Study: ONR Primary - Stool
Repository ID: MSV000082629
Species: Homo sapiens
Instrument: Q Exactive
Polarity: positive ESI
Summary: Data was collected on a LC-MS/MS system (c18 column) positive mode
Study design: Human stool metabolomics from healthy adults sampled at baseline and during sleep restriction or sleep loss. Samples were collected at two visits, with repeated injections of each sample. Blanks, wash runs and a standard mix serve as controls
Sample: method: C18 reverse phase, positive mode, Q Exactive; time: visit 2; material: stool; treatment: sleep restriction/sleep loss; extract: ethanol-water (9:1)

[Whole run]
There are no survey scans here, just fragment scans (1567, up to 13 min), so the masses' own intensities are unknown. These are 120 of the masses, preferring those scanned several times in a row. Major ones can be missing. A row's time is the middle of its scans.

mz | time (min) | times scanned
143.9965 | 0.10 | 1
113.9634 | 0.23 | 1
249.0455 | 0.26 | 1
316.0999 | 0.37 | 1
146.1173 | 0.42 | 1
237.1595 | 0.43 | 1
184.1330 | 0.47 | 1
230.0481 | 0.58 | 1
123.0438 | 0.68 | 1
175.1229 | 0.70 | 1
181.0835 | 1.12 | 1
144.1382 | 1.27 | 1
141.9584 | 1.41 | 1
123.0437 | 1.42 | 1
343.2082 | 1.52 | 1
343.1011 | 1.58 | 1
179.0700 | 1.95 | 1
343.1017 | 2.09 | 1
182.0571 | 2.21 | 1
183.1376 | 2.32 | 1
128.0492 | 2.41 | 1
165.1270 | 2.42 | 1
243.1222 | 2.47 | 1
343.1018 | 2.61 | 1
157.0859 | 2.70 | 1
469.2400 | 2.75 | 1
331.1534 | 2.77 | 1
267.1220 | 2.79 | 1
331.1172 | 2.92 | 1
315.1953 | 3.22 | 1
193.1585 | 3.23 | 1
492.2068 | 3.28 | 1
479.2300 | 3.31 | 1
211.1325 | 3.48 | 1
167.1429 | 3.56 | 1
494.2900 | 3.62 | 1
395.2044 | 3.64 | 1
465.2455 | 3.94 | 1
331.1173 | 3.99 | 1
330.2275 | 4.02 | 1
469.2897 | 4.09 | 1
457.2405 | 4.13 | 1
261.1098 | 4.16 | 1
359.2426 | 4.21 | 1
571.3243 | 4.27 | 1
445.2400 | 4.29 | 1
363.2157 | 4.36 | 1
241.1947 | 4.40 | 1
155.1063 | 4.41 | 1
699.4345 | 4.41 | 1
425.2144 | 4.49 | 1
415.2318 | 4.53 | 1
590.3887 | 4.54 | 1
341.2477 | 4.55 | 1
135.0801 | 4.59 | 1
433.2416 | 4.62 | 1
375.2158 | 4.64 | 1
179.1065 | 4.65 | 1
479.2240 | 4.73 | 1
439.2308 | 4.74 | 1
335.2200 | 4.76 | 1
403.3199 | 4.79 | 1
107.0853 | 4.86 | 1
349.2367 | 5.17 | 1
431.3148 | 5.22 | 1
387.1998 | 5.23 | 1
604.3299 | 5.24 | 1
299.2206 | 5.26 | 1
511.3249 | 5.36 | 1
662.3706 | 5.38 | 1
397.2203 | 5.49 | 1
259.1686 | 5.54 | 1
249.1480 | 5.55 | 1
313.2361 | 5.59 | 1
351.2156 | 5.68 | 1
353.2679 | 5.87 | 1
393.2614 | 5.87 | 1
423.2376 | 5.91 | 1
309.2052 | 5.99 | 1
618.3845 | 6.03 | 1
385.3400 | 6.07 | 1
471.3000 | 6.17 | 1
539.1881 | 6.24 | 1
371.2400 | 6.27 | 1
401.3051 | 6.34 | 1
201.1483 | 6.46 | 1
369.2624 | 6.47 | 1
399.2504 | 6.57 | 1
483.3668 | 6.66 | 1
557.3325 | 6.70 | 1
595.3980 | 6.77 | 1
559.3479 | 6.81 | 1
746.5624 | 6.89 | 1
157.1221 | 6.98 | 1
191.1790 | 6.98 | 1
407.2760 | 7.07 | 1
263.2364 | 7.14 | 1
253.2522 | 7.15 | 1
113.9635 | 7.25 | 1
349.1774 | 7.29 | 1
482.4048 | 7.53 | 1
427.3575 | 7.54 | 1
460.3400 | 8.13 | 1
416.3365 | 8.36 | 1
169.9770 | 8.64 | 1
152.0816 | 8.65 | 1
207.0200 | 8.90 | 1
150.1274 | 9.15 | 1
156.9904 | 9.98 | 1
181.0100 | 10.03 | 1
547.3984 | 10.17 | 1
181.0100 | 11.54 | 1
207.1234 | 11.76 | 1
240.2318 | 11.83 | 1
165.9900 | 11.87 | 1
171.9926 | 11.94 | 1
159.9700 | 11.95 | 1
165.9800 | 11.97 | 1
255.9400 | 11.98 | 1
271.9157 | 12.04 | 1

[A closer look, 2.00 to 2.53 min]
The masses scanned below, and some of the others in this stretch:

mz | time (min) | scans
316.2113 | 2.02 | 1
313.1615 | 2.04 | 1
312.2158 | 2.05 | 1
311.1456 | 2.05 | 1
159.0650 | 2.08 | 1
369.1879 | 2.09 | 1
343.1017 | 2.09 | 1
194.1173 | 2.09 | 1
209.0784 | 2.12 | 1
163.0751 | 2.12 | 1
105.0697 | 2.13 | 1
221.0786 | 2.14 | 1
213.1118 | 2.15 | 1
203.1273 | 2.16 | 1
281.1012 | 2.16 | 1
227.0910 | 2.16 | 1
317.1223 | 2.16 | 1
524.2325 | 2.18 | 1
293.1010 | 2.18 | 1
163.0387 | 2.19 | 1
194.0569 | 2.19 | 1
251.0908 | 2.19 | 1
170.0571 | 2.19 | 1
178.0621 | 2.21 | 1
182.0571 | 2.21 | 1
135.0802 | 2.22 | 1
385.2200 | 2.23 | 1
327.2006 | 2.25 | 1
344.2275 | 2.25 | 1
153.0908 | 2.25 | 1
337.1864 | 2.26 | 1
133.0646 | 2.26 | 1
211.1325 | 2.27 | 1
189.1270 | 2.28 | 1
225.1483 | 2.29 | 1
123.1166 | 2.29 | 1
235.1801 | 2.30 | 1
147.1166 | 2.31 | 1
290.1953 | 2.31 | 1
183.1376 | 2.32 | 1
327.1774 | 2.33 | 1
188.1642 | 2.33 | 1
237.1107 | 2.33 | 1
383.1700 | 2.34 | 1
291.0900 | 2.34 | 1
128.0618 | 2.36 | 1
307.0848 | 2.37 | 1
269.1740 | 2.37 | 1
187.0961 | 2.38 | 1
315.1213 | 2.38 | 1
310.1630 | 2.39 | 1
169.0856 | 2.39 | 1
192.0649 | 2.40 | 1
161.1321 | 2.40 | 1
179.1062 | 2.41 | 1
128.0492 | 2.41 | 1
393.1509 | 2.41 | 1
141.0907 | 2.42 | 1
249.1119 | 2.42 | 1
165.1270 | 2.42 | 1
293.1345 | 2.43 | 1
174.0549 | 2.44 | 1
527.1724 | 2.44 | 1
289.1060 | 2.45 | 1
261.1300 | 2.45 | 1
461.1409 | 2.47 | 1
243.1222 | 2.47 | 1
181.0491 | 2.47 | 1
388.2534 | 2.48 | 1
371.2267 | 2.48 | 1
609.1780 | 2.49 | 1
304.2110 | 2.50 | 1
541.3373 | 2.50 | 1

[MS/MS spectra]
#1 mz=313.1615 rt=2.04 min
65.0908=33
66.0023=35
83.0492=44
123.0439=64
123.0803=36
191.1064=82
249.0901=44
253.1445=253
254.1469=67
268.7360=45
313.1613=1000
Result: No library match. No formula scored well. Small ions: 123.0803 C8H11O+, 83.0492 C5H7O+.

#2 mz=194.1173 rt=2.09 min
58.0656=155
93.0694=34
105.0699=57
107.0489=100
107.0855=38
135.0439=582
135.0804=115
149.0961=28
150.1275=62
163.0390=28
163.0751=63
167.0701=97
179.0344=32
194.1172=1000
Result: The ion is C11H16NO2+.
Chance of each structure for C11H16NO2 [M]+:
(4-carboxyphenyl)methyl-trimethylazanium, C[N+](C)(C)Cc1ccc(C(=O)O)cc1: 0.27
none of these: 0.73
Peak formulas, by exact mass:
m/z 58.0656 C3H8N+
m/z 93.0694 C7H9+
m/z 105.0699 C8H9+
m/z 107.0489 C7H7O+
m/z 107.0855 C8H11+
m/z 135.0439 C8H7O2+
m/z 135.0804 C9H11O+
m/z 149.0961 C10H13O+
m/z 150.1275 C10H16N+
m/z 163.0751 C10H11O2+
m/z 194.1172 precursor

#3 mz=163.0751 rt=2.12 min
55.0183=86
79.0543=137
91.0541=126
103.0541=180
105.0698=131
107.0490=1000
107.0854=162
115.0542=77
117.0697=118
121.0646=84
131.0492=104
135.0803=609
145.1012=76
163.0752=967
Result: The ion is C10H11O2+. Possibly formed in the source.
Peak formulas, by exact mass:
m/z 55.0183 C3H3O+
m/z 79.0543 C6H7+
m/z 91.0541 C7H7+
m/z 103.0541 C8H7+
m/z 105.0698 C8H9+
m/z 107.0490 C7H7O+
m/z 107.0854 C8H11+
m/z 115.0542 C9H7+
m/z 117.0697 C9H9+
m/z 121.0646 C8H9O+
m/z 131.0492 C9H7O+
m/z 135.0803 C9H11O+
m/z 163.0752 precursor

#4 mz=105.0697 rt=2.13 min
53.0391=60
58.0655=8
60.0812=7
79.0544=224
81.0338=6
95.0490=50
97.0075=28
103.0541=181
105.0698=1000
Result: The ion is C8H9+.
Peak formulas, by exact mass:
m/z 53.0391 C4H5+
m/z 79.0544 C6H7+
m/z 105.0698 precursor

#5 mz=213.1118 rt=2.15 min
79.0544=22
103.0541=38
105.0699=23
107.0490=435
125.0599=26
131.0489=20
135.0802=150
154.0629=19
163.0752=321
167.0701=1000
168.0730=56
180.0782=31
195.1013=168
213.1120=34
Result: The ion is C11H17O4+.
Peak formulas, by exact mass:
m/z 107.0490 C7H7O+
m/z 135.0802 C9H11O+
m/z 163.0752 C10H11O2+
m/z 167.0701 C9H11O3+
m/z 195.1013 C11H15O3+
m/z 213.1120 precursor

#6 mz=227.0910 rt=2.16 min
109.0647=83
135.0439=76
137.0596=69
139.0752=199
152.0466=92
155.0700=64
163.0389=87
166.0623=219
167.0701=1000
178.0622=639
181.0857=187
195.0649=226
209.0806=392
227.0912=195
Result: The ion is C11H15O5+.
Peak formulas, by exact mass:
m/z 109.0647 C7H9O+
m/z 135.0439 C8H7O2+
m/z 137.0596 C8H9O2+
m/z 139.0752 C8H11O2+
m/z 155.0700 C8H11O3+
m/z 163.0389 C9H7O3+
m/z 166.0623 C9H10O3+•
m/z 167.0701 C9H11O3+
m/z 178.0622 C10H10O3+•
m/z 181.0857 C10H13O3+
m/z 195.0649 C10H11O4+
m/z 209.0806 C11H13O4+
m/z 227.0912 precursor

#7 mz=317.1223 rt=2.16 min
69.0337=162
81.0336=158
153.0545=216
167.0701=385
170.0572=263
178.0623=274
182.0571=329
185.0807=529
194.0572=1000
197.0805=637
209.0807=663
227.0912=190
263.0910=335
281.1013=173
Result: Ion C14H21O8+, likely [M+H]+ of C14H20O8; structure open.
Peak formulas, by exact mass:
m/z 69.0337 C4H5O+
m/z 81.0336 C5H5O+
m/z 153.0545 C8H9O3+
m/z 167.0701 C9H11O3+
m/z 170.0572 C8H10O4+•
m/z 178.0623 C10H10O3+•
m/z 182.0571 C9H10O4+•
m/z 185.0807 C9H13O4+
m/z 194.0572 C10H10O4+•
m/z 197.0805 C10H13O4+
m/z 209.0807 C11H13O4+
m/z 227.0912 C11H15O5+
m/z 263.0910 C14H15O5+
m/z 281.1013 C14H17O6+

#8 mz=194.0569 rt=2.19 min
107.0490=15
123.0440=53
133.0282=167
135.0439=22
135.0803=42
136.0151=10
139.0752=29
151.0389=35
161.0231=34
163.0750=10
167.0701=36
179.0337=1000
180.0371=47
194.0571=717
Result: Likely calcium adduct ion: CaC4H14N2O4+.

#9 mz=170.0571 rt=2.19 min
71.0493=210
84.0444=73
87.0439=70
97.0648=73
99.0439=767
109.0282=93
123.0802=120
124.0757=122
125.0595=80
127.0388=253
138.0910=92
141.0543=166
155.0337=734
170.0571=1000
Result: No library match. No formula scored well. Small ions: 155.0337 C7H7O4+, 141.0543 C7H9O3+, 127.0388 C6H7O3+, 125.0595 C7H9O2+, 109.0282 C6H5O2+, 99.0439 C5H7O2+, 97.0648 C6H9O+, 87.0439 C4H7O2+, 84.0444 C4H6NO+, 71.0493 C4H7O+.

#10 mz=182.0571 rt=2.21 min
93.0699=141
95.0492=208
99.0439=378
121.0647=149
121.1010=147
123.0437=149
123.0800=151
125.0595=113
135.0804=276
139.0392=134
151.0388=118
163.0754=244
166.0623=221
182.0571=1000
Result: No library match. No formula scored well. Small ions: 139.0392 C7H7O3+, 125.0595 C7H9O2+, 123.0437 C7H7O2+, 121.0647 C8H9O+, 99.0439 C5H7O2+.

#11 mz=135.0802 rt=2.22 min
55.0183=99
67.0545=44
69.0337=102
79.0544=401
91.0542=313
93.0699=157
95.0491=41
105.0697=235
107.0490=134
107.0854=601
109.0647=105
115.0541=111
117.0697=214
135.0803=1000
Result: The ion is C9H11O+.
Peak formulas, by exact mass:
m/z 55.0183 C3H3O+
m/z 67.0545 C5H7+
m/z 69.0337 C4H5O+
m/z 79.0544 C6H7+
m/z 91.0542 C7H7+
m/z 93.0699 C7H9+
m/z 95.0491 C6H7O+
m/z 105.0697 C8H9+
m/z 107.0490 C7H7O+
m/z 107.0854 C8H11+
m/z 109.0647 C7H9O+
m/z 117.0697 C9H9+
m/z 135.0803 precursor

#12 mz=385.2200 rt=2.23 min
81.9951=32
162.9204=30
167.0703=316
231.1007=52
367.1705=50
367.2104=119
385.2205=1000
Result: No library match. Formula candidates: C19H30N4NaO3+, score 0.15. Neutral losses: H2O to 367.2104. Small ions: 167.0703 C9H11O3+.

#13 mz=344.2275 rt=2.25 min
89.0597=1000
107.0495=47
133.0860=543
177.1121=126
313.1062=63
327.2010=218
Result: [M+NH4]+ of C14H30O8: heptaethylene glycol, OCCOCCOCCOCCOCCOCCOCCO. Likely class: Organooxygen compounds.
Chance of each structure for C14H30O8 [M+NH4]+:
heptaethylene glycol, OCCOCCOCCOCCOCCOCCOCCO: 0.95
none of these: 0.05
Peak formulas, by exact mass:
m/z 89.0597 C4H9O2+ from *CCOCCO
m/z 107.0495 C7H7O+
m/z 133.0860 C6H13O3+ from *CCOCCOCCO
m/z 177.1121 C8H17O4+ from *CCOCCOCCOCCO
m/z 327.2010 C14H31O8+

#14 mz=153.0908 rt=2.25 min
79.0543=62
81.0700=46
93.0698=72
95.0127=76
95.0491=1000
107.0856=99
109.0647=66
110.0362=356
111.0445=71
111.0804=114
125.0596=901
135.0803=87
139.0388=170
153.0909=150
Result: The ion is C9H13O2+.
Chance of each structure for C9H12O2 [M+H]+:
4-(5-methyl-2-furanyl)-2-butanone, CC(=O)CCc1ccc(C)o1: 0.08
4-(2'-furyl-5'-methyl)-butan-2-one, CC(=O)CCCc1ccco1: 0.06
none of these: 0.86
Peak formulas, by exact mass:
m/z 79.0543 C6H7+
m/z 81.0700 C6H9+
m/z 93.0698 C7H9+
m/z 95.0127 C5H3O2+
m/z 95.0491 C6H7O+
m/z 107.0856 C8H11+
m/z 109.0647 C7H9O+
m/z 110.0362 C6H6O2+•
m/z 111.0445 C6H7O2+
m/z 111.0804 C7H11O+
m/z 125.0596 C7H9O2+
m/z 135.0803 C9H11O+
m/z 153.0909 precursor

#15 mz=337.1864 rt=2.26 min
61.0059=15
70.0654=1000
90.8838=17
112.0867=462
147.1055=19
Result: Ion C16H25N4O4+, likely [M+H]+ of C16H24N4O4; structure open.
Peak formulas, by exact mass:
m/z 70.0654 C4H8N+
m/z 112.0867 C5H10N3+

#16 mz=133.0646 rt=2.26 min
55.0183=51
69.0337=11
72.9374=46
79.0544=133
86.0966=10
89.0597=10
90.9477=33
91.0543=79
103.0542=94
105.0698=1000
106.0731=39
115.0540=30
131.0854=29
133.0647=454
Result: The ion is C9H9O+.
Peak formulas, by exact mass:
m/z 55.0183 C3H3O+
m/z 79.0544 C6H7+
m/z 91.0543 C7H7+
m/z 103.0542 C8H7+
m/z 105.0698 C8H9+
m/z 133.0647 precursor

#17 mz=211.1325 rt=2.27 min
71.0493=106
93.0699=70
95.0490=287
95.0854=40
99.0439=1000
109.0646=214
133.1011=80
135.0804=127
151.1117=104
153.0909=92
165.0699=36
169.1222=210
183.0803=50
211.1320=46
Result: The ion is C12H19O3+.
Peak formulas, by exact mass:
m/z 71.0493 C4H7O+
m/z 93.0699 C7H9+
m/z 95.0490 C6H7O+
m/z 99.0439 C5H7O2+
m/z 109.0646 C7H9O+
m/z 133.1011 C10H13+
m/z 135.0804 C9H11O+
m/z 151.1117 C10H15O+
m/z 153.0909 C9H13O2+
m/z 169.1222 C10H17O2+
m/z 211.1320 precursor

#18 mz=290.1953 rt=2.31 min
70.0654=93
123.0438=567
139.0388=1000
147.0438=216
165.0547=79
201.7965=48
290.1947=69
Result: Best ion formula, uncertain: C14H28NO5+. A better scan would help confirm this.
Peak formulas, by exact mass:
m/z 70.0654 C4H8N+
m/z 123.0438 C7H7O2+
m/z 139.0388 C7H7O3+
m/z 147.0438 C9H7O2+
m/z 290.1947 precursor

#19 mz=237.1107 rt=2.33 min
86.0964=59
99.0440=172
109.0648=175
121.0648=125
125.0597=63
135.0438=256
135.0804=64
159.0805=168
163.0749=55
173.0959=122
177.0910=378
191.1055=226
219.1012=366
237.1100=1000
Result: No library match. No formula scored well. Neutral losses: H2O to 219.1012, CH2O2 to 191.1055, C2H4O2 to 177.0910, CH2O2 + H2O to 173.0959. Small ions: 135.0804 C9H11O+, 125.0597 C7H9O2+, 121.0648 C8H9O+, 109.0648 C7H9O+, 99.0440 C5H7O2+, 86.0964 C5H12N+. Possible markers: 86.0964 (leucine or isoleucine immonium).

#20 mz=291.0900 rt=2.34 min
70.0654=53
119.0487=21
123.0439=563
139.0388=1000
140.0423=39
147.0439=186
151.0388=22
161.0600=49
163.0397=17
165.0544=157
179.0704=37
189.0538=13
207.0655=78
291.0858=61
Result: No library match. No formula scored well. Small ions: 139.0388 C7H7O3+, 123.0439 C7H7O2+, 70.0654 C4H8N+.

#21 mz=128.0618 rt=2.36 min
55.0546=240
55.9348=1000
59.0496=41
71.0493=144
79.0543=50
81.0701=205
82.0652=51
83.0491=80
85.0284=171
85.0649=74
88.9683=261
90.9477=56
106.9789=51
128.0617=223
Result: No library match. No formula scored well.

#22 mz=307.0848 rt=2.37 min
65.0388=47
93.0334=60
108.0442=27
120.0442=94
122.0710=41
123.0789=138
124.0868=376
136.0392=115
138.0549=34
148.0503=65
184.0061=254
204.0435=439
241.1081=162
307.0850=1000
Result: Likely Cc1cc(C)nc(NS(=O)(=O)c2ccc(NC=O)cc2)n1 (C13H14N4O3S, [M+H]+). Likely class: Benzene and substituted derivatives.
Chance of each structure for C13H14N4O3S [M+H]+:
Cc1cc(C)nc(NS(=O)(=O)c2ccc(NC=O)cc2)n1: 0.73
none of these: 0.27
Peak formulas, by exact mass:
m/z 65.0388 C5H5+
m/z 93.0334 C6H5O+
m/z 108.0442 C6H6NO+
m/z 120.0442 C7H6NO+ from *c1ccc(NC=O)cc1
m/z 122.0710 C6H8N3+ from *Nc1nc(C)cc(C)n1
m/z 123.0789 C6H9N3+•
m/z 124.0868 C6H10N3+ from *Nc1nc(C)cc(C)n1
m/z 136.0392 C7H6NO2+
m/z 138.0549 C7H8NO2+
m/z 148.0503 C7H6N3O+
m/z 184.0061 C7H6NO3S+ from *S(=O)(=O)c1ccc(NC=O)cc1
m/z 204.0435 C6H10N3O3S+
m/z 241.1081 C13H13N4O+
m/z 307.0850 precursor

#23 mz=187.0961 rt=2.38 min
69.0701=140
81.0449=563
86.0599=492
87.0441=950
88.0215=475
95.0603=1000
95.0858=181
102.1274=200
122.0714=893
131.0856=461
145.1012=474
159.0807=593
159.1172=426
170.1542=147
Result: Best ion formula, uncertain: C9H15O4+. A better scan would help confirm this. Some main peaks are unassigned, so the spectrum may be mixed.

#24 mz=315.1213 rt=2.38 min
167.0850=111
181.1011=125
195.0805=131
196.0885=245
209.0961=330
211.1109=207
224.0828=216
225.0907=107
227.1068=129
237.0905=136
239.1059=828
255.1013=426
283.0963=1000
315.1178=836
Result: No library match. Formula candidates: C18H19O5+, score 0.88. If right, neutral C18H18O5, [M+H]+. If C18H19O5+: fragments: 283.0963 C17H15O4+, 255.1013 C16H15O3+, 239.1059 C16H15O2+, 237.0905 C16H13O2+, 227.1068 C15H15O2+, 225.0907 C15H13O2+, 211.1109 C15H15O+, 209.0961 C15H13O+, 195.0805 C14H11O+, 181.1011 C14H13+, 167.0850 C13H11+. Neutral losses: CH4O to 283.0963, C2H4O2 to 255.1013.

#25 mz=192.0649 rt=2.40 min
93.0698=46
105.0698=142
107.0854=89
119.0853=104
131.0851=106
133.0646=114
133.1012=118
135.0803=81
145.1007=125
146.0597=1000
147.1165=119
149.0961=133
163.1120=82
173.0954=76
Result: Ion C10H10NO3+, likely [M+H]+ of C10H9NO3; structure open. A better scan would help confirm this.
Peak formulas, by exact mass:
m/z 93.0698 C7H9+
m/z 105.0698 C8H9+
m/z 133.0646 C9H9O+
m/z 146.0597 C9H8NO+

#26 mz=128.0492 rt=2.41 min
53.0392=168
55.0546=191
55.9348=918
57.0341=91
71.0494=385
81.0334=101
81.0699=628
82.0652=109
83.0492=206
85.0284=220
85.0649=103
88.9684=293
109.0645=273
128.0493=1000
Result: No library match. No formula scored well.

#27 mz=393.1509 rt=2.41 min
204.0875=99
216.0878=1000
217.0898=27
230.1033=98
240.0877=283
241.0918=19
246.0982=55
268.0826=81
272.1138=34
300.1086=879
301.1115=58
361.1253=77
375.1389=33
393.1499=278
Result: [M+H]+ of C16H20N6O6; best candidate, uncertain: COC(=O)NC(C(=O)OC)C(O)Cc1c(C)nc2n(C)c3nc[nH]c3c(=O)n12. Likely class: Carboxylic acids and derivatives.
Chance of each structure for C16H20N6O6 [M+H]+:
COC(=O)NC(C(=O)OC)C(O)Cc1c(C)nc2n(C)c3nc[nH]c3c(=O)n12: 0.67
COC(=O)NC(CC(O)c1c(C)nc2n(C)c3nc[nH]c3c(=O)n12)C(=O)OC (in silico): 0.03
none of these: 0.30
Peak formulas, by exact mass:
m/z 216.0878 C10H10N5O+
m/z 230.1033 C11H12N5O+
m/z 240.0877 C12H10N5O+
m/z 246.0982 C11H12N5O2+
m/z 268.0826 C13H10N5O2+
m/z 300.1086 C14H14N5O3+
m/z 361.1253 C15H17N6O5+
m/z 393.1499 precursor

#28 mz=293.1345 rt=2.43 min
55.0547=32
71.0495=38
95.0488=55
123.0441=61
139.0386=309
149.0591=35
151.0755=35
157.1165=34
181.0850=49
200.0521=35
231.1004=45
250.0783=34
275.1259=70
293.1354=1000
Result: Best ion formula, uncertain: C14H22NaO5+. This ion alone may not settle the call.
Peak formulas, by exact mass:
m/z 55.0547 C4H7+
m/z 71.0495 C4H7O+
m/z 95.0488 C6H7O+
m/z 123.0441 C7H7O2+
m/z 139.0386 C7H7O3+
m/z 149.0591 C9H9O2+
m/z 151.0755 C9H11O2+
m/z 181.0850 C10H13O3+
m/z 275.1259 C14H20NaO4+
m/z 293.1354 precursor

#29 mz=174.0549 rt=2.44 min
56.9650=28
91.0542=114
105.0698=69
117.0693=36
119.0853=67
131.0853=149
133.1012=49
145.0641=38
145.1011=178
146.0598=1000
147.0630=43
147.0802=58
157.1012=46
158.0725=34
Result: Best ion formula, uncertain: C10H8NO2+. This ion alone may not settle the call.
Peak formulas, by exact mass:
m/z 91.0542 C7H7+
m/z 146.0598 C9H8NO+

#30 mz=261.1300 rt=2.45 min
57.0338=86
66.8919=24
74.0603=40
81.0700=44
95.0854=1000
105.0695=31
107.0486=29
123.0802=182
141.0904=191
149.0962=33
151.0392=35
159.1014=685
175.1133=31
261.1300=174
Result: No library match. Formula candidates: C10H22NaO6+, score 0.10. Small ions: 123.0802 C8H11O+, 95.0854 C7H11+, 57.0338 C3H5O+.

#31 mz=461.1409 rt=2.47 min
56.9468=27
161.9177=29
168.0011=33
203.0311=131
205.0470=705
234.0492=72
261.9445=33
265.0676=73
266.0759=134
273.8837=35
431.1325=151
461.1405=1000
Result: Ion C21H26NaO10+, likely [M+Na]+ of C21H26O10; structure open.
Chance of each structure for C21H26O10 [M+Na]+:
COc1cc(C(O)C(CO)Oc2c(OC)cc(C(=O)C(O)CO)cc2OC)ccc1O (in silico): 0.16
none of these: 0.84
Peak formulas, by exact mass:
m/z 203.0311 C9H8NaO4+
m/z 205.0470 C9H10NaO4+
m/z 234.0492 C10H11NaO5+•
m/z 265.0676 C11H14NaO6+
m/z 266.0759 C11H15NaO6+•
m/z 461.1405 precursor

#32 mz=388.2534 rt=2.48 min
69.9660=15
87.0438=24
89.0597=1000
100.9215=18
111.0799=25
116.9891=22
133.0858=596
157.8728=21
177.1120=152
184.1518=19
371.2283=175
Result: Likely Octaethylene glycol, OCCOCCOCCOCCOCCOCCOCCOCCO (C16H34O9, [M+NH4]+).
Chance of each structure for C16H34O9 [M+NH4]+:
Octaethylene glycol, OCCOCCOCCOCCOCCOCCOCCOCCO: 0.90
none of these: 0.10
Peak formulas, by exact mass:
m/z 89.0597 C4H9O2+ from *CCOCCO
m/z 133.0858 C6H13O3+ from *CCOCCOCCO
m/z 177.1120 C8H17O4+ from *CCOCCOCCOCCO
m/z 371.2283 C16H35O9+

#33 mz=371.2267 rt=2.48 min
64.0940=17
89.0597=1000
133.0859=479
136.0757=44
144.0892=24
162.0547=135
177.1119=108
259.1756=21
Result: Elutes with scan 32, and together they fit one molecule, C16H34O9, as [M+NH4]+ there and [M+H]+ here. [M+H]+ of C16H34O9: Octaethylene glycol, OCCOCCOCCOCCOCCOCCOCCOCCO. Likely class: Organooxygen compounds.
Chance of each structure for C16H34O9 [M+H]+:
Octaethylene glycol, OCCOCCOCCOCCOCCOCCOCCOCCO: 0.90
none of these: 0.10
Peak formulas, by exact mass:
m/z 89.0597 C4H9O2+ from *CCOCCO
m/z 133.0859 C6H13O3+ from *CCOCCOCCO
m/z 177.1119 C8H17O4+ from *CCOCCOCCOCCO

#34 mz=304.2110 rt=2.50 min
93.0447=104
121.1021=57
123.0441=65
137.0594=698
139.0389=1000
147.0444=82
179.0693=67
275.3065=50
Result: Best ion formula, uncertain: C15H30NO5+. This ion alone may not settle the call.
Peak formulas, by exact mass:
m/z 121.1021 C9H13+
m/z 123.0441 C7H7O2+
m/z 137.0594 C8H9O2+
m/z 139.0389 C7H7O3+
m/z 147.0444 C9H7O2+

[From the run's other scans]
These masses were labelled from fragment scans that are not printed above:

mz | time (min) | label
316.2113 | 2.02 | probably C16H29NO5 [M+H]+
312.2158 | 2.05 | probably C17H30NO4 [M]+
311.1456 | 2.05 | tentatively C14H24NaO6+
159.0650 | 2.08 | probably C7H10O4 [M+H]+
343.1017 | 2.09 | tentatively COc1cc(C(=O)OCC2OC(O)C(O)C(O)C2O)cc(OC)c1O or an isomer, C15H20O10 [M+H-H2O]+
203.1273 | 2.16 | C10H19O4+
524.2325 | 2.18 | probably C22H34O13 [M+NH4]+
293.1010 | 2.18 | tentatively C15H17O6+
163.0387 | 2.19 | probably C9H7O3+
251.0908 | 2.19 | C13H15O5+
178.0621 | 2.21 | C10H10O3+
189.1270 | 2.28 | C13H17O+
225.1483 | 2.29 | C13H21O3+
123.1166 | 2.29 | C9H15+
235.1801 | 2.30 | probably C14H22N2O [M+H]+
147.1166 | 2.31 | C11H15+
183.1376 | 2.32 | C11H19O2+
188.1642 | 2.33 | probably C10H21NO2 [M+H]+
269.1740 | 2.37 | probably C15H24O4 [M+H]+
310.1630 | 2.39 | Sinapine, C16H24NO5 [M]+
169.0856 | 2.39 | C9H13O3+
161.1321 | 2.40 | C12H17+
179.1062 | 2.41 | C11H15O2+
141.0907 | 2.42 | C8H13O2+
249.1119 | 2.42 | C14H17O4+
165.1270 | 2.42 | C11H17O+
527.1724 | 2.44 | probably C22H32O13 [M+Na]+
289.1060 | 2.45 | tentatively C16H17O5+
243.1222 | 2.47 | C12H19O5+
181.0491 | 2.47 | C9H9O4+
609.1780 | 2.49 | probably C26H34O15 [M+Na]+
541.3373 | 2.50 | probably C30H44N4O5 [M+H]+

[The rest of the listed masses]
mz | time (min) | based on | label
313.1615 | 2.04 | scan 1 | unknown
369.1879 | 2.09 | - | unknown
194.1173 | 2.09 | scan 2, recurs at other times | C11H16NO2+ (perhaps background, or a peak's tail)
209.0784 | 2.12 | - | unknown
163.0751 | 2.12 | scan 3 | C10H11O2+
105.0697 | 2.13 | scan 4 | C8H9+
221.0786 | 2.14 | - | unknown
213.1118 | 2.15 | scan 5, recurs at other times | C11H17O4+ (perhaps background, or a peak's tail)
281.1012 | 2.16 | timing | probably [M+H-2H2O]+ of the molecule that gives 317.1223 (C14H20O8)
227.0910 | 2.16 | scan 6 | C11H15O5+
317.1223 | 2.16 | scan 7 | probably C14H20O8 [M+H]+
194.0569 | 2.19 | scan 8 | probably a calcium adduct ion
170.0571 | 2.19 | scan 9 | unknown
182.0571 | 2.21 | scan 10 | unknown
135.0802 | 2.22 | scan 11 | C9H11O+
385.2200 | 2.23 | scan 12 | unknown
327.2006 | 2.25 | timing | probably [M+H]+ of the molecule that gives 344.2275 (heptaethylene glycol), usually a lab contaminant
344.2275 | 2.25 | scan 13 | heptaethylene glycol, C14H30O8 [M+NH4]+, usually a lab contaminant
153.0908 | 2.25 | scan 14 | C9H13O2+
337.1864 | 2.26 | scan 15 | probably C16H24N4O4 [M+H]+
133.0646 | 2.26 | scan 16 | C9H9O+
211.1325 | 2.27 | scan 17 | C12H19O3+
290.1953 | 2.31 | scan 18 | tentatively C14H28NO5+
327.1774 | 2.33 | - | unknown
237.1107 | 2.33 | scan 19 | unknown
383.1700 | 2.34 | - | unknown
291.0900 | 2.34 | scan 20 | unknown
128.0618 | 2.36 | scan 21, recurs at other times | unknown (perhaps background, or a peak's tail)
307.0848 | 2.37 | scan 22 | likely Cc1cc(C)nc(NS(=O)(=O)c2ccc(NC=O)cc2)n1, C13H14N4O3S [M+H]+
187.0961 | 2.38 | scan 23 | tentatively C9H15O4+ (the spectrum may be mixed)
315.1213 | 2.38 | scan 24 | unknown
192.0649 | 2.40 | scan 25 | probably C10H9NO3 [M+H]+
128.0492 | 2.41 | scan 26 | unknown
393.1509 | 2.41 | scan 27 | tentatively COC(=O)NC(C(=O)OC)C(O)Cc1c(C)nc2n(C)c3nc[nH]c3c(=O)n12, C16H20N6O6 [M+H]+
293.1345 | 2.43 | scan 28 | tentatively C14H22NaO5+
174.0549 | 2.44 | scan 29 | tentatively C10H8NO2+
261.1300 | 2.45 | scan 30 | unknown
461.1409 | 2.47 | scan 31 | probably C21H26O10 [M+Na]+
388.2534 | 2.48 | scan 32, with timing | probably [M+NH4]+ of the molecule that gives 371.2267 (Octaethylene glycol), usually a lab contaminant
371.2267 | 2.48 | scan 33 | Octaethylene glycol, C16H34O9 [M+H]+, usually a lab contaminant
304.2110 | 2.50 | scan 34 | tentatively C15H30NO5+

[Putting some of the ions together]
- At 2.16 min, 2 masses probably come from one molecule, C14H20O8: 317.1223 [M+H]+ and 281.1012 [M+H-2H2O]+.
- At 2.25 min, 2 masses probably come from one molecule, heptaethylene glycol (C14H30O8), usually a lab contaminant: 344.2275 [M+NH4]+ and 327.2006 [M+H]+.
- At 2.48 min, 2 masses probably come from one molecule, Octaethylene glycol (C16H34O9), usually a lab contaminant: 371.2267 [M+H]+ and 388.2534 [M+NH4]+.